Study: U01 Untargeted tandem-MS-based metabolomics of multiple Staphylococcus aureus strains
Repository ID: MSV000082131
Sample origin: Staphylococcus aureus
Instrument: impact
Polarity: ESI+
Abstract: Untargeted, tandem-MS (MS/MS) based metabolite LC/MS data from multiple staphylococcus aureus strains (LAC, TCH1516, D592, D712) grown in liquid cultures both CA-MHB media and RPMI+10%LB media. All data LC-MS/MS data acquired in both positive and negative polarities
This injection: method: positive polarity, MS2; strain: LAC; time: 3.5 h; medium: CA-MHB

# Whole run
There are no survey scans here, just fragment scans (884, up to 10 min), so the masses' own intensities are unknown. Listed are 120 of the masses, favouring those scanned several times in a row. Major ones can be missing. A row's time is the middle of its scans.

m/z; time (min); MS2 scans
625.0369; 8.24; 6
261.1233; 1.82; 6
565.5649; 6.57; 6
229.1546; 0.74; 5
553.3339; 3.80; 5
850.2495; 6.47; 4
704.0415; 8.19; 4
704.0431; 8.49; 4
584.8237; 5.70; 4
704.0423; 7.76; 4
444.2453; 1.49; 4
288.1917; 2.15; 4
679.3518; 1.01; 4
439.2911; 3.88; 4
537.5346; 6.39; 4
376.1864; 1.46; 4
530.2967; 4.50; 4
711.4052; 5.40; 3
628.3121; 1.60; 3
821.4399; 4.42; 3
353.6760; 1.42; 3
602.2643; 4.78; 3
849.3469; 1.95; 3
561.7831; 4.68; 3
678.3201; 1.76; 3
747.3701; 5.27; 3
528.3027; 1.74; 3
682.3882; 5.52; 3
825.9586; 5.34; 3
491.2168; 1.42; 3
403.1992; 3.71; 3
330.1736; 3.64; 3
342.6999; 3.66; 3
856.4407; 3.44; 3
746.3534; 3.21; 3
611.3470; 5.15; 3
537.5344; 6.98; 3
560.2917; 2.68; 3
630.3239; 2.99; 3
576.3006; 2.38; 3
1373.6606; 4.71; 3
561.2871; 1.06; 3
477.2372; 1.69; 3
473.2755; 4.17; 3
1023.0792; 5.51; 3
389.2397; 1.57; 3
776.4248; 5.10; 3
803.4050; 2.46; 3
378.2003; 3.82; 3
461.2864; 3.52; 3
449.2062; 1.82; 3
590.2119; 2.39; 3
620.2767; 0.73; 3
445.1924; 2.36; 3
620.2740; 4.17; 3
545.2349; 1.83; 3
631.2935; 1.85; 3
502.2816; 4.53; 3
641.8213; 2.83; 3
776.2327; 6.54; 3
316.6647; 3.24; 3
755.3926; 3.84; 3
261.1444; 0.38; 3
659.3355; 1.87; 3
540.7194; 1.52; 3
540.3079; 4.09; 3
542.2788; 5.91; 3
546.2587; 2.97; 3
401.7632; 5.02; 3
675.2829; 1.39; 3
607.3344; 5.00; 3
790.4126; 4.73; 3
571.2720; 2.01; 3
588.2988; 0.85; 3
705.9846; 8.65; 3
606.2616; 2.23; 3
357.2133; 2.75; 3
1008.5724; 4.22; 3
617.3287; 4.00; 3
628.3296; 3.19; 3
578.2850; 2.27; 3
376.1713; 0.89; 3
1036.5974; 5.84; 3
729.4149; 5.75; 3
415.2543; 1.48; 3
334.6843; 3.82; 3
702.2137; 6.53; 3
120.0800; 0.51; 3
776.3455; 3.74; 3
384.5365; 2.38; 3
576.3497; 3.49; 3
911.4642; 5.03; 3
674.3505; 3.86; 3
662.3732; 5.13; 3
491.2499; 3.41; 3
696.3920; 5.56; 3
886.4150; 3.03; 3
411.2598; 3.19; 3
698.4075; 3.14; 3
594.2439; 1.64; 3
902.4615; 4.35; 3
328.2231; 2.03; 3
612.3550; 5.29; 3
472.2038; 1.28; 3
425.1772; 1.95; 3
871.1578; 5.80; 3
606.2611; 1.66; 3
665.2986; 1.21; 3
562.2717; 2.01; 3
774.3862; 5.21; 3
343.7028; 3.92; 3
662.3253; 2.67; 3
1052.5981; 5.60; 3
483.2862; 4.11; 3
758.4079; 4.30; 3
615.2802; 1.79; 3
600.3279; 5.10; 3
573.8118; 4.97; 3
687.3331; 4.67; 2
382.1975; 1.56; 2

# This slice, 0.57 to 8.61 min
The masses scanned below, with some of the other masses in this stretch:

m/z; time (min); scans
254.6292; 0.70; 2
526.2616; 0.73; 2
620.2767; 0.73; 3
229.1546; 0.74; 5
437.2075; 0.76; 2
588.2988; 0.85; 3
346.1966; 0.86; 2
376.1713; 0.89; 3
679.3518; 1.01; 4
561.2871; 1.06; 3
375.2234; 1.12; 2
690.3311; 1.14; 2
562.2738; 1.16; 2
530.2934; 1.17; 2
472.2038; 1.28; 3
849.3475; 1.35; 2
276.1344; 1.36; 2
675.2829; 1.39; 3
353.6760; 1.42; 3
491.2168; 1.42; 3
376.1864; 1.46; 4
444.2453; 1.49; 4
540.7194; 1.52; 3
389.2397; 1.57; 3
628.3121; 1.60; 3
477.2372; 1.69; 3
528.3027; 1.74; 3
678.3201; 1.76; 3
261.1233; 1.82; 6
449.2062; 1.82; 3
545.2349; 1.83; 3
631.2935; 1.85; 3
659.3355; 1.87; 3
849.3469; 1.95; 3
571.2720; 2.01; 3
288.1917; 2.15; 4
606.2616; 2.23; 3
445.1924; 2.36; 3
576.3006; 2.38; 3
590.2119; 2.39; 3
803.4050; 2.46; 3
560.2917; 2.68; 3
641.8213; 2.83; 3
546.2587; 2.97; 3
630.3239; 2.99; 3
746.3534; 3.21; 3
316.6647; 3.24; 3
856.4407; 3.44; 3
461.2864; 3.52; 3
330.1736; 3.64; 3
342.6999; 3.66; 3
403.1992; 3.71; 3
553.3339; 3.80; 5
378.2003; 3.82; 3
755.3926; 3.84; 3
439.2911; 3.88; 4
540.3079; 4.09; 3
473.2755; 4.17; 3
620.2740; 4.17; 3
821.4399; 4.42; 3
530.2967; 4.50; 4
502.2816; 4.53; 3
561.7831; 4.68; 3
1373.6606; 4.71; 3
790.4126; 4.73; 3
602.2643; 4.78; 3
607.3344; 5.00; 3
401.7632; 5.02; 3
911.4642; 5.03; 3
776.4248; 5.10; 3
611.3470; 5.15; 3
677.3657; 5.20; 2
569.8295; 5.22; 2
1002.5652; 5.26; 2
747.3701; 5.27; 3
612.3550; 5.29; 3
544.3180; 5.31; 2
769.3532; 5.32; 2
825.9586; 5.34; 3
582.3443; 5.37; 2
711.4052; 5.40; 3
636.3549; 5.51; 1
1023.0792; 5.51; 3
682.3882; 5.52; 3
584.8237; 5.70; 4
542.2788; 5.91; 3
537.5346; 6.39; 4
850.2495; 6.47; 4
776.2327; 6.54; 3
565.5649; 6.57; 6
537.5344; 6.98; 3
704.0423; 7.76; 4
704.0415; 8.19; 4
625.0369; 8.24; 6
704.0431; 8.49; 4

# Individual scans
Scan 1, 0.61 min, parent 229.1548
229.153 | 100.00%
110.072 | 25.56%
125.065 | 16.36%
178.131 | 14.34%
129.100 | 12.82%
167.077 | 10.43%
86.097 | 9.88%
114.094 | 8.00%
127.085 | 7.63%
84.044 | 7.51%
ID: Tentative composition C11H21N2O3+. A better scan would help confirm this.

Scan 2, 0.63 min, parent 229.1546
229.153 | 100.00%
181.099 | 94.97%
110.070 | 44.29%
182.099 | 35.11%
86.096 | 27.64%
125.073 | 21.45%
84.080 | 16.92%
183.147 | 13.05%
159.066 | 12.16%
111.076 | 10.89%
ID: Ion formula C11H21N2O3+; adduct and structure open. A better scan would help confirm this. Some main peaks are unassigned, so the spectrum may be mixed.

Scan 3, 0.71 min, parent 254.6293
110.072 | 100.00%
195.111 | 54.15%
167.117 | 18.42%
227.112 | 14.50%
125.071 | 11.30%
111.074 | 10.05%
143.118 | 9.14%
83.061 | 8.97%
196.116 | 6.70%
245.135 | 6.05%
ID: Formula: undetermined. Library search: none.

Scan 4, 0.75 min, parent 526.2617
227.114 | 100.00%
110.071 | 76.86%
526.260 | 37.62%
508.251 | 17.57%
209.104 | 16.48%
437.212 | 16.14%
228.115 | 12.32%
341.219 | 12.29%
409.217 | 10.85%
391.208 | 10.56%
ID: [M+H]+ of C22H35N7O8; a weak lead is CC(C)CC(NC(=O)CNC(=O)C(N)CCC(=O)O)C(=O)NC(Cc1cnc[nH]1)C(=O)NC(C)C(=O)O or something close to it. Estimated probability 0.52.
Peak formulas, by exact mass:
526.260 = C22H36N7O8+ precursor
508.251 = C22H34N7O7+ loss of H2O
437.212 = C19H29N6O6+ loss of C3H7NO2
409.217 = C18H29N6O5+
110.071 = C5H8N3+
Ranked candidates for C22H35N7O8 [M+H]+:
24% CC(C)CC(NC(=O)CNC(=O)C(N)CCC(=O)O)C(=O)NC(Cc1cnc[nH]1)C(=O)NC(C)C(=O)O
3% CCC(C)C(NC(=O)CNC(=O)C(N)CCC(=O)O)C(=O)NC(Cc1cnc[nH]1)C(=O)NC(C)C(=O)O (in silico)
73% something else

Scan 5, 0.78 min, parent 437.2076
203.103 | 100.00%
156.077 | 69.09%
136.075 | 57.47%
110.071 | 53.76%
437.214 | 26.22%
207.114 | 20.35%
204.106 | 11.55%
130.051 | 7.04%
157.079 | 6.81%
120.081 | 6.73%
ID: By mass alone: 120.081 C8H10N+. Formula: undetermined. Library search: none.

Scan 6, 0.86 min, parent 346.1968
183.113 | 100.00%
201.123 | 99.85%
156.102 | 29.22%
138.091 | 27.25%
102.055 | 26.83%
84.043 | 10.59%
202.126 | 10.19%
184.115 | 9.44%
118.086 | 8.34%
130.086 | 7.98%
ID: Ion C15H28N3O6+, likely [M+H]+ of C15H27N3O6; structure open. Estimated probability 0.85.
Peak formulas, by exact mass:
201.123 = C9H17N2O3+
183.113 = C9H15N2O2+
156.102 = C8H14NO2+
138.091 = C8H12NO+
130.086 = C6H12NO2+
118.086 = C5H12NO2+
102.055 = C4H8NO2+
84.043 = C4H6NO+
Ranked candidates for C15H27N3O6 [M+H]+:
47% Glu-Val-Val, CC(C)C(NC(=O)C(NC(=O)C(N)CCC(=O)O)C(C)C)C(=O)O
53% something else

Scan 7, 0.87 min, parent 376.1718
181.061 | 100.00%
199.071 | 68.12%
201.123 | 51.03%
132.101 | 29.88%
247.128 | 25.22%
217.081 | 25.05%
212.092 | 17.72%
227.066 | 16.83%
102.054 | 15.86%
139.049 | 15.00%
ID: [M+H]+ of C15H25N3O8; a weak lead is Glu-Asp-Leu, CC(C)CC(NC(=O)C(CC(=O)O)NC(=O)C(N)CCC(=O)O)C(=O)O or something close to it. Estimated probability 0.50. Class: Polypeptides.
Peak formulas, by exact mass:
247.128 = C10H19N2O5+
227.066 = C9H11N2O5+
217.081 = C8H13N2O5+
212.092 = C10H14NO4+
201.123 = C9H17N2O3+
199.071 = C8H11N2O4+
181.061 = C8H9N2O3+
139.049 = C6H7N2O2+
132.101 = C6H14NO2+
102.054 = C4H8NO2+
Ranked candidates for C15H25N3O8 [M+H]+:
18% Glu-Asp-Leu, CC(C)CC(NC(=O)C(CC(=O)O)NC(=O)C(N)CCC(=O)O)C(=O)O
8% Glu-Asp-Ile, CCC(C)C(NC(=O)C(CC(=O)O)NC(=O)C(N)CCC(=O)O)C(=O)O
74% something else

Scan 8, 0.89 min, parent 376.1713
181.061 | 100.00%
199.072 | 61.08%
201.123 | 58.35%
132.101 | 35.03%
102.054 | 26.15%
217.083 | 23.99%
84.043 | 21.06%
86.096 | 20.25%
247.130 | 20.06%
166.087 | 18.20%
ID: [M+H]+ of C15H25N3O8; a weak lead is Glu-Asp-Leu, CC(C)CC(NC(=O)C(CC(=O)O)NC(=O)C(N)CCC(=O)O)C(=O)O or something close to it. Estimated probability 0.50. Class: Polypeptides.
Peak formulas, by exact mass:
217.083 = C8H13N2O5+
201.123 = C9H17N2O3+
199.072 = C8H11N2O4+
181.061 = C8H9N2O3+
166.087 = C9H12NO2+
132.101 = C6H14NO2+
102.054 = C4H8NO2+
86.096 = C5H12N+
84.043 = C4H6NO+
Ranked candidates for C15H25N3O8 [M+H]+:
18% Glu-Asp-Leu, CC(C)CC(NC(=O)C(CC(=O)O)NC(=O)C(N)CCC(=O)O)C(=O)O
8% Glu-Asp-Ile, CCC(C)C(NC(=O)C(CC(=O)O)NC(=O)C(N)CCC(=O)O)C(=O)O
74% something else

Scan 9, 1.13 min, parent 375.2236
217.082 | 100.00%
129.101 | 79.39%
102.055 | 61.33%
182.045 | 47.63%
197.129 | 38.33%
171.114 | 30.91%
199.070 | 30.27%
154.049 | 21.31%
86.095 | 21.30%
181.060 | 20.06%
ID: Ion C16H31N4O6+, likely [M+H]+ of C16H30N4O6; structure open. Estimated probability 0.79.
Peak formulas, by exact mass:
217.082 = C8H13N2O5+
199.070 = C8H11N2O4+
197.129 = C10H17N2O2+
182.045 = C8H8NO4+
181.060 = C8H9N2O3+
154.049 = C7H8NO3+
129.101 = C6H13N2O+
102.055 = C4H8NO2+
86.095 = C5H12N+

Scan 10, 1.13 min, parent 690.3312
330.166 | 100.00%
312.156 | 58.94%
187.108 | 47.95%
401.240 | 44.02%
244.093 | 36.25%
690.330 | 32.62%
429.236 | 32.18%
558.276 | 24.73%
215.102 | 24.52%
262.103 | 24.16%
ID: Ion C28H48N7O13+, likely [M+H]+ of C28H47N7O13; structure open. Estimated probability 0.81.
Peak formulas, by exact mass:
690.330 = C28H48N7O13+ precursor
558.276 = C24H40N5O10+
429.236 = C24H33N2O5+
187.108 = C8H15N2O3+

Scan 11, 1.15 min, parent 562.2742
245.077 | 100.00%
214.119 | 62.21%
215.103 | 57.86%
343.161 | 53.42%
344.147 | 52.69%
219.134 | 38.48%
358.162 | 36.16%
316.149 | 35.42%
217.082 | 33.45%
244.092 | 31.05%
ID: Ion C23H40N5O11+, likely [M+H]+ of C23H39N5O11; structure open. Estimated probability 0.80.
Peak formulas, by exact mass:
358.162 = C20H24NO5+
316.149 = C13H22N3O6+
245.077 = C9H13N2O6+
244.092 = C9H14N3O5+
219.134 = C9H19N2O4+
217.082 = C8H13N2O5+
215.103 = C9H15N2O4+
214.119 = C9H16N3O3+

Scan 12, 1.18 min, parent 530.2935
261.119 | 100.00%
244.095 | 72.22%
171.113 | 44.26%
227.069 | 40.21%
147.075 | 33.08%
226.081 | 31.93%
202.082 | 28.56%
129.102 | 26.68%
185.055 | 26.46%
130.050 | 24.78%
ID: [M+H]+ of C22H39N7O8; a weak lead is CCC(C)C(N)C(=O)NCC(=O)NC(C(=O)NC(CC(N)=O)C(=O)NC(CCC(N)=O)C(=O)O)C(C)C or something close to it. Estimated probability 0.50.
Peak formulas, by exact mass:
261.119 = C9H17N4O5+
227.069 = C14H11O3+
171.113 = C8H15N2O2+
147.075 = C5H11N2O3+
130.050 = C5H8NO3+
129.102 = C6H13N2O+
Ranked candidates for C22H39N7O8 [M+H]+:
13% CCC(C)C(N)C(=O)NCC(=O)NC(C(=O)NC(CC(N)=O)C(=O)NC(CCC(N)=O)C(=O)O)C(C)C
3% CC(C)CC(N)C(=O)NCC(=O)NC(C(=O)NC(CC(N)=O)C(=O)NC(CCC(N)=O)C(=O)O)C(C)C (in silico)
84% something else

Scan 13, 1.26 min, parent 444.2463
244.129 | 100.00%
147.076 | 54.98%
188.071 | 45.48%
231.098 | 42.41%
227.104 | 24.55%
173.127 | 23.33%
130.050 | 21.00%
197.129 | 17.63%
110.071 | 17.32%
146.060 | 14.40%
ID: Tentative composition C19H34N5O7+. Estimated probability 0.56.
Peak formulas, by exact mass:
173.127 = C8H17N2O2+
147.076 = C5H11N2O3+
146.060 = C9H8NO+
130.050 = C5H8NO3+
110.071 = C5H8N3+

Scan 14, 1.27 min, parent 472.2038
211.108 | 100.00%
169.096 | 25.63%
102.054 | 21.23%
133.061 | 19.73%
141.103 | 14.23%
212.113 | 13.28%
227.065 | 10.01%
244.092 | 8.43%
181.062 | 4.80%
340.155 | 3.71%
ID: Tentative composition C19H30N5O9+. Estimated probability 0.59.
Peak formulas, by exact mass:
244.092 = C9H14N3O5+
227.065 = C9H11N2O5+
211.108 = C10H15N2O3+
169.096 = C8H13N2O2+
141.103 = C7H13N2O+
133.061 = C4H9N2O3+
102.054 = C4H8NO2+

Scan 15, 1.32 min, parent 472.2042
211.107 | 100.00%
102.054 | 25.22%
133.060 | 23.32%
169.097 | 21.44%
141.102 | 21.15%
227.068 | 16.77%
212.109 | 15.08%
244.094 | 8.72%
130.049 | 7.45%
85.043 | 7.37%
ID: Tentative composition C19H30N5O9+. Estimated probability 0.59.
Peak formulas, by exact mass:
227.068 = C14H11O3+
211.107 = C10H15N2O3+
169.097 = C8H13N2O2+
141.102 = C7H13N2O+
133.060 = C4H9N2O3+
130.049 = C5H8NO3+
102.054 = C4H8NO2+

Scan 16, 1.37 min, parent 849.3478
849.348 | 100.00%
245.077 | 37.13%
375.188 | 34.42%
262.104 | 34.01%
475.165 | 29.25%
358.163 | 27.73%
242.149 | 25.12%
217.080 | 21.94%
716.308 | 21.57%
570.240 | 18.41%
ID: Tentative composition C33H53N8O18+. Estimated probability 0.67.
Peak formulas, by exact mass:
849.348 = C33H53N8O18+ precursor
242.149 = C11H20N3O3+

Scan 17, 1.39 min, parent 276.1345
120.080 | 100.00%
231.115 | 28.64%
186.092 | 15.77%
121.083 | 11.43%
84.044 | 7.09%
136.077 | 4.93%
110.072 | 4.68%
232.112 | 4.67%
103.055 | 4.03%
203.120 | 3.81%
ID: [M+H]+ of C14H17N3O3; a weak lead is Cyclo(S-Phe-S-Gln), NC(=O)CCC1NC(=O)C(Cc2ccccc2)NC1=O or something close to it. Estimated probability 0.65.
Peak formulas, by exact mass:
186.092 = C12H12NO+ loss of C2H6N2O2
120.080 = C8H10N+
103.055 = C8H7+
84.044 = C4H6NO+

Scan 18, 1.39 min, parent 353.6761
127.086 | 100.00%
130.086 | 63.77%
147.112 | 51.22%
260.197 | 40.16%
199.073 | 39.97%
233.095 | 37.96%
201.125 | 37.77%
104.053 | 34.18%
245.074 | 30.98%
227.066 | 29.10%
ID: Formula: undetermined. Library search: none.

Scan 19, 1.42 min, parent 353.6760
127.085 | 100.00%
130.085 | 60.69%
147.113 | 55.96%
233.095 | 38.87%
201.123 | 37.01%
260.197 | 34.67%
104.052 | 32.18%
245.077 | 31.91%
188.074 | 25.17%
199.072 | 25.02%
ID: Formula: undetermined. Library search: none.

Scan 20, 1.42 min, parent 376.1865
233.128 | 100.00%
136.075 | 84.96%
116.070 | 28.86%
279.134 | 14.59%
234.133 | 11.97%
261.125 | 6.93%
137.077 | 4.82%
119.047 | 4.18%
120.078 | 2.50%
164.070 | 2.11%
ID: [M+H]+ of C19H25N3O5; a weak lead is Pro-Tyr-Pro, O=C(NC(Cc1ccc(O)cc1)C(=O)N1CCCC1C(=O)O)C1CCCN1 or something close to it. Estimated probability 0.64.
Peak formulas, by exact mass:
279.134 = C14H19N2O4+ loss of C5H7NO
233.128 = C13H17N2O2+
136.075 = C8H10NO+
116.070 = C5H10NO2+

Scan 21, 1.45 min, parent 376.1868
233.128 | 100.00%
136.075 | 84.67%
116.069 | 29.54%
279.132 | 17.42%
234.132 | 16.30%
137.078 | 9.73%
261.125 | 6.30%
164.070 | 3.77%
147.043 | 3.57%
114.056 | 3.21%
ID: [M+H]+ of C19H25N3O5; a weak lead is Pro-Tyr-Pro, O=C(NC(Cc1ccc(O)cc1)C(=O)N1CCCC1C(=O)O)C1CCCN1 or something close to it. Estimated probability 0.64. Class: Polypeptides.
Peak formulas, by exact mass:
279.132 = C14H19N2O4+ loss of C5H7NO
233.128 = C13H17N2O2+
136.075 = C8H10NO+
116.069 = C5H10NO2+

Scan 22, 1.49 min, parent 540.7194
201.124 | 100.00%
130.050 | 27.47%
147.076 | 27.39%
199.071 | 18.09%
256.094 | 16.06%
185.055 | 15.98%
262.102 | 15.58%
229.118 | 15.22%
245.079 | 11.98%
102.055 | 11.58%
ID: By mass alone: 102.055 C4H8NO2+. Formula: undetermined. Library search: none.

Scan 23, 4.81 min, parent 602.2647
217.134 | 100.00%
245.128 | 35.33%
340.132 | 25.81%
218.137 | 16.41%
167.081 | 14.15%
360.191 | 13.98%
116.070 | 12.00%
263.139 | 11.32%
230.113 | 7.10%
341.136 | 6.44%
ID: Ion C29H40N5O7S+, likely [M+H]+ of C29H39N5O7S; structure open. Estimated probability 0.96.
Peak formulas, by exact mass:
245.128 = C14H17N2O2+
230.113 = C9H16N3O4+
217.134 = C13H17N2O+
167.081 = C8H11N2O2+
116.070 = C5H10NO2+
Ranked candidates for C29H39N5O7S [M+H]+:
22% CSCCC(NC(=O)C1CCC(=O)N1)C(=O)N1CCCC1C(=O)NC(Cc1ccccc1)C(=O)N1CCCC1C(=O)O (in silico)
78% something else

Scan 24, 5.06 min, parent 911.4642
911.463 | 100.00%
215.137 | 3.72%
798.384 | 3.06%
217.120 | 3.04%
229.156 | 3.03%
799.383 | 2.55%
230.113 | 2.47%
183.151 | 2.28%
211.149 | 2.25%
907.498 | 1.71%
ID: Ion C46H64N8NaO10+, likely [M+Na]+ of C46H64N8O10; structure open. Estimated probability 0.90. Class: Carboxylic acids and derivatives. This ion alone may not settle the call.

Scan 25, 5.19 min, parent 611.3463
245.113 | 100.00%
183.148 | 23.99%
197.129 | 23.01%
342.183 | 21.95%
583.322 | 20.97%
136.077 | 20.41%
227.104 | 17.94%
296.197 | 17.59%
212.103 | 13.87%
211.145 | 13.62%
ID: Formula: undetermined. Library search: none.

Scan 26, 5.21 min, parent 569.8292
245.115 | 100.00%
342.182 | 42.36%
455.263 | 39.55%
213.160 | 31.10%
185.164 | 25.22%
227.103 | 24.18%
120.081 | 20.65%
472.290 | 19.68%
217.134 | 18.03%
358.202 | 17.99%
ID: By mass alone: 120.081 C8H10N+. Formula: undetermined. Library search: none.

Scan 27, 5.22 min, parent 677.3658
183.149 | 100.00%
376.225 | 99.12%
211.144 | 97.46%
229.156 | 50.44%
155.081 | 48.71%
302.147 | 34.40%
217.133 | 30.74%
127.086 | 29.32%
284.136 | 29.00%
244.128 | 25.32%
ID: Ion C36H49N6O7+, likely [M+H]+ of C36H48N6O7; structure open. Estimated probability 0.92. Class: Polypeptides.
Peak formulas, by exact mass:
376.225 = C25H30NO2+
302.147 = C16H20N3O3+
244.128 = C10H18N3O4+
217.133 = C13H17N2O+
211.144 = C11H19N2O2+
183.149 = C10H19N2O+
155.081 = C7H11N2O2+
127.086 = C6H11N2O+
Ranked candidates for C36H48N6O7 [M+H]+:
7% CC(C)CC(NC(=O)C1CCCN1C(=O)C(Cc1ccccc1)NC(=O)C1CCCN1C(=O)CN)C(=O)NC(Cc1ccccc1)C(=O)O (in silico)
4% CCC(C)C(NC(=O)C1CCCN1C(=O)C(Cc1ccccc1)NC(=O)C1CCCN1C(=O)CN)C(=O)NC(Cc1ccccc1)C(=O)O (in silico)
89% something else

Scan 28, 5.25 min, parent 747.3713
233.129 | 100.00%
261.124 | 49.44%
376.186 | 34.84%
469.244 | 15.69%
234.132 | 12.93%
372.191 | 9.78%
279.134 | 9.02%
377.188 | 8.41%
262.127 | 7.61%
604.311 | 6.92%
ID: Ion C39H51N6O9+, likely [M+H]+ of C39H50N6O9; structure open. Estimated probability 0.96.
Peak formulas, by exact mass:
261.124 = C14H17N2O3+
233.129 = C13H17N2O2+

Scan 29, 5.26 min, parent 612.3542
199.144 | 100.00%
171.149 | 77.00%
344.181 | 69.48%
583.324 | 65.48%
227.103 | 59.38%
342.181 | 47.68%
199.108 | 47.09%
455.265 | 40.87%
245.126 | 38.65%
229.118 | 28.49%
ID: Formula: undetermined. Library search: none.

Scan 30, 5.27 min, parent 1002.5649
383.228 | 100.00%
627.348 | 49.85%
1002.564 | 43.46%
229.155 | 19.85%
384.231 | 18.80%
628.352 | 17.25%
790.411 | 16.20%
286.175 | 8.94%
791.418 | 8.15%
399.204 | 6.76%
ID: Ion C52H76N9O11+, likely [M+H]+ of C52H75N9O11; structure open. Estimated probability 0.88.
Peak formulas, by exact mass:
1002.564 = C52H76N9O11+ precursor
229.155 = C11H21N2O3+

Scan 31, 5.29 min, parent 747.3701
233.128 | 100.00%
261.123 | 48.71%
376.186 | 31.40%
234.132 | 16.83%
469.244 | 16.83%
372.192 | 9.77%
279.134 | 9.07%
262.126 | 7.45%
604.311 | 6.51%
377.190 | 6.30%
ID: Ion C39H51N6O9+, likely [M+H]+ of C39H50N6O9; structure open. Estimated probability 0.96. Class: Polypeptides.
Peak formulas, by exact mass:
261.123 = C14H17N2O3+
233.128 = C13H17N2O2+

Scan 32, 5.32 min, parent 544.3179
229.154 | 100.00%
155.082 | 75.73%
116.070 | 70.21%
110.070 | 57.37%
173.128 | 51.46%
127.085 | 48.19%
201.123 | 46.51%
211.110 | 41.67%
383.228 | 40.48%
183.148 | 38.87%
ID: By mass alone: 116.070 C5H10NO2+. Formula: undetermined. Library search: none.

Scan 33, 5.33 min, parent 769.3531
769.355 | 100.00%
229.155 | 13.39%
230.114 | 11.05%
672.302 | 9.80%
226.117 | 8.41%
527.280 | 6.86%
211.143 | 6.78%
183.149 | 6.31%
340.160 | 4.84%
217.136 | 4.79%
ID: Comes out with scan 28, and together they fit one molecule, C39H50N6O9, as [M+H]+ there and [M+Na]+ here. That would make the ion C39H50N6NaO9+.
Peak formulas, by exact mass:
769.355 = C39H50N6NaO9+ precursor
183.149 = C10H19N2O+

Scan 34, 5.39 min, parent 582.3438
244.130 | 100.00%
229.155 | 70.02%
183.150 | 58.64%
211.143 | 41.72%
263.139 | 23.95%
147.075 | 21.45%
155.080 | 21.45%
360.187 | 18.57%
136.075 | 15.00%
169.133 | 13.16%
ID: By mass alone: 147.075 C5H11N2O3+. Formula: undetermined. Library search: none.

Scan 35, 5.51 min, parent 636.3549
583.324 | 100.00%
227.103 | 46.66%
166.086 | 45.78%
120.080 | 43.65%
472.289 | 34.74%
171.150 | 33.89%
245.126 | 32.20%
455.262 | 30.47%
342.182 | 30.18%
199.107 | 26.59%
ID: By mass alone: 171.150 C9H19N2O+, 120.080 C8H10N+. Formula: undetermined. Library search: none.

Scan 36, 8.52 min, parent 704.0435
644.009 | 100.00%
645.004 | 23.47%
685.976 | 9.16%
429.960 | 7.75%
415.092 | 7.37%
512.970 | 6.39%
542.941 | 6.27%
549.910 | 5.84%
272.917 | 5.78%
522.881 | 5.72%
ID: Formula only (level 4): C19H21ClF3N3O20, [M+H]+.
Peak formulas, by exact mass:
645.004 = C17H17ClF3N2O19+ loss of C2H5NO
644.009 = C18H18ClF3NO19+ loss of CH4N2O

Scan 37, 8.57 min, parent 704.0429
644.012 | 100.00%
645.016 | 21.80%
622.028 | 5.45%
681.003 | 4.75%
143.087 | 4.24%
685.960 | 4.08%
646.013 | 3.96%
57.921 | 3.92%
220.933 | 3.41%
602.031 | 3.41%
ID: C19H22ClF3N3O20+ fits the precursor's mass; [M+H]+ of C19H21ClF3N3O20. Structure not assigned.
Peak formulas, by exact mass:
644.012 = C18H18ClF3NO19+ loss of CH4N2O
622.028 = C16H20ClF3NO19+ loss of C3H2N2O
143.087 = C8H12FO+

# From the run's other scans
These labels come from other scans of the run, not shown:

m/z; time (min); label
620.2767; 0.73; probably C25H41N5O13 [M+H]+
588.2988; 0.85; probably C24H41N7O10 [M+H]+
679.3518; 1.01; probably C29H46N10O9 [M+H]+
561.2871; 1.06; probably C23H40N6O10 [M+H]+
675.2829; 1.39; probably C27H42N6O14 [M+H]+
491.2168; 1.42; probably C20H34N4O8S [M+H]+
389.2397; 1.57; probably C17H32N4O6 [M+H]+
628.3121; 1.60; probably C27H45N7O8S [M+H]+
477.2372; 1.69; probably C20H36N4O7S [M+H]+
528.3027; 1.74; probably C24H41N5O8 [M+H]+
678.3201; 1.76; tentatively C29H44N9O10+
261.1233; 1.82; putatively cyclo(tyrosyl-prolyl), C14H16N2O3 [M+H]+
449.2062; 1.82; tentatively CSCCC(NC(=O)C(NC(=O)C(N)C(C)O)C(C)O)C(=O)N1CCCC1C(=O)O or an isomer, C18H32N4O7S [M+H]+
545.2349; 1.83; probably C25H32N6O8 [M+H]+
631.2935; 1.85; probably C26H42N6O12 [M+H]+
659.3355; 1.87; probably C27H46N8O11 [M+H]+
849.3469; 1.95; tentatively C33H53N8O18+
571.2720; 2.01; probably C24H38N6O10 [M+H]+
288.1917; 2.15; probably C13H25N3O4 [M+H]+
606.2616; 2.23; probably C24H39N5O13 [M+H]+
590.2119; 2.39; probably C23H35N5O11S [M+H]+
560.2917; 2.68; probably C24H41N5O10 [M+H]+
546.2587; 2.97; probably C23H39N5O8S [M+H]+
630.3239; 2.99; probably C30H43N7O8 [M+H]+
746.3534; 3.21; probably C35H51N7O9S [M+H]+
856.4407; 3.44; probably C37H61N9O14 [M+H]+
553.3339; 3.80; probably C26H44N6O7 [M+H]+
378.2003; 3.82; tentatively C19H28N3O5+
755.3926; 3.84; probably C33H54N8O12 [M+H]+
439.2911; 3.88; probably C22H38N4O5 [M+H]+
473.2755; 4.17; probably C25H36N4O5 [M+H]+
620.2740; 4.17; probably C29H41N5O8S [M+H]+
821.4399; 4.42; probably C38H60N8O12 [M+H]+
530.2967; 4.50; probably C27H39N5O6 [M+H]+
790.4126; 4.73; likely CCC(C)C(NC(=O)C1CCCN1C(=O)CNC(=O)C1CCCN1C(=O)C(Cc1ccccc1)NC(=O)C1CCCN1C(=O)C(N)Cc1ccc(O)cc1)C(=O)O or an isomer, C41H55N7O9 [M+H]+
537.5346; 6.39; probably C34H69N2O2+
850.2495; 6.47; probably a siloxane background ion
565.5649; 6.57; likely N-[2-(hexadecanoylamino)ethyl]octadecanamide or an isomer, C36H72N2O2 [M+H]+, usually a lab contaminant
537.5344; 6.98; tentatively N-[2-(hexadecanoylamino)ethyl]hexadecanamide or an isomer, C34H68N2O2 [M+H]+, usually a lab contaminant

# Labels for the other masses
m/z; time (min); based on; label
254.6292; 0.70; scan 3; unassigned
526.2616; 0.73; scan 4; tentatively CC(C)CC(NC(=O)CNC(=O)C(N)CCC(=O)O)C(=O)NC(Cc1cnc[nH]1)C(=O)NC(C)C(=O)O or an isomer, C22H35N7O8 [M+H]+
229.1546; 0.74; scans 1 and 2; tentatively C11H21N2O3+
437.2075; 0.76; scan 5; unassigned
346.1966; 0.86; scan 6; probably C15H27N3O6 [M+H]+
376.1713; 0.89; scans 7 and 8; tentatively Glu-Asp-Leu or an isomer, C15H25N3O8 [M+H]+
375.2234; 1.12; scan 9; probably C16H30N4O6 [M+H]+
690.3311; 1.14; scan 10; probably C28H47N7O13 [M+H]+
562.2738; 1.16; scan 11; probably C23H39N5O11 [M+H]+
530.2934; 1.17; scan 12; tentatively CCC(C)C(N)C(=O)NCC(=O)NC(C(=O)NC(CC(N)=O)C(=O)NC(CCC(N)=O)C(=O)O)C(C)C or an isomer, C22H39N7O8 [M+H]+
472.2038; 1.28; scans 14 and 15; tentatively C19H30N5O9+
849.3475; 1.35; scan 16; tentatively C33H53N8O18+
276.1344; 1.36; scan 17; tentatively Cyclo(S-Phe-S-Gln) or an isomer, C14H17N3O3 [M+H]+
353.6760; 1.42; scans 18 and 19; unassigned
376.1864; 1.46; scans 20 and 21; tentatively Pro-Tyr-Pro or an isomer, C19H25N3O5 [M+H]+
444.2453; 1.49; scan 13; tentatively C19H34N5O7+
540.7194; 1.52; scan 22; unassigned
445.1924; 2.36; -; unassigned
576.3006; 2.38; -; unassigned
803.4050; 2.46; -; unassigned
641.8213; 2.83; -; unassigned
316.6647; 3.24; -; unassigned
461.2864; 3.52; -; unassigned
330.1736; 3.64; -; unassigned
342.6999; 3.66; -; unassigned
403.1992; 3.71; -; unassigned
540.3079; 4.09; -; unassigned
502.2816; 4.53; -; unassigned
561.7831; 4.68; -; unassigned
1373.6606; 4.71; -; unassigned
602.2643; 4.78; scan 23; probably C29H39N5O7S [M+H]+
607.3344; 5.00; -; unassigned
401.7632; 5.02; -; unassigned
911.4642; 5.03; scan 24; probably C46H64N8O10 [M+Na]+
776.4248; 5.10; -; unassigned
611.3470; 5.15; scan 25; unassigned
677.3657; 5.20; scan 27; probably C36H48N6O7 [M+H]+
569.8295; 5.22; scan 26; unassigned
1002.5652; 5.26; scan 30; probably C52H75N9O11 [M+H]+
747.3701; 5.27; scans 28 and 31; probably C39H50N6O9 [M+H]+
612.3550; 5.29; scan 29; unassigned
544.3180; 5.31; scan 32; unassigned
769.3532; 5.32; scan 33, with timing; probably [M+Na]+ of the molecule that gives 747.3701 (C39H50N6O9)
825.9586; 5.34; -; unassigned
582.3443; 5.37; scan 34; unassigned
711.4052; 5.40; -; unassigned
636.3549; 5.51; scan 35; unassigned
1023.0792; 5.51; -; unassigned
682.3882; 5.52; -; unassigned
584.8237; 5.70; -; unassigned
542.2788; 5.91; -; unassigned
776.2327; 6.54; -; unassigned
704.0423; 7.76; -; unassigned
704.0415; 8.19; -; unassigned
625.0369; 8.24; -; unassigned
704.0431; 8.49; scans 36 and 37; probably C19H21ClF3N3O20 [M+H]+

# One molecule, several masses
- At 5.27 min, 2 masses probably come from one molecule, C39H50N6O9: 747.3701 [M+H]+ and 769.3532 [M+Na]+.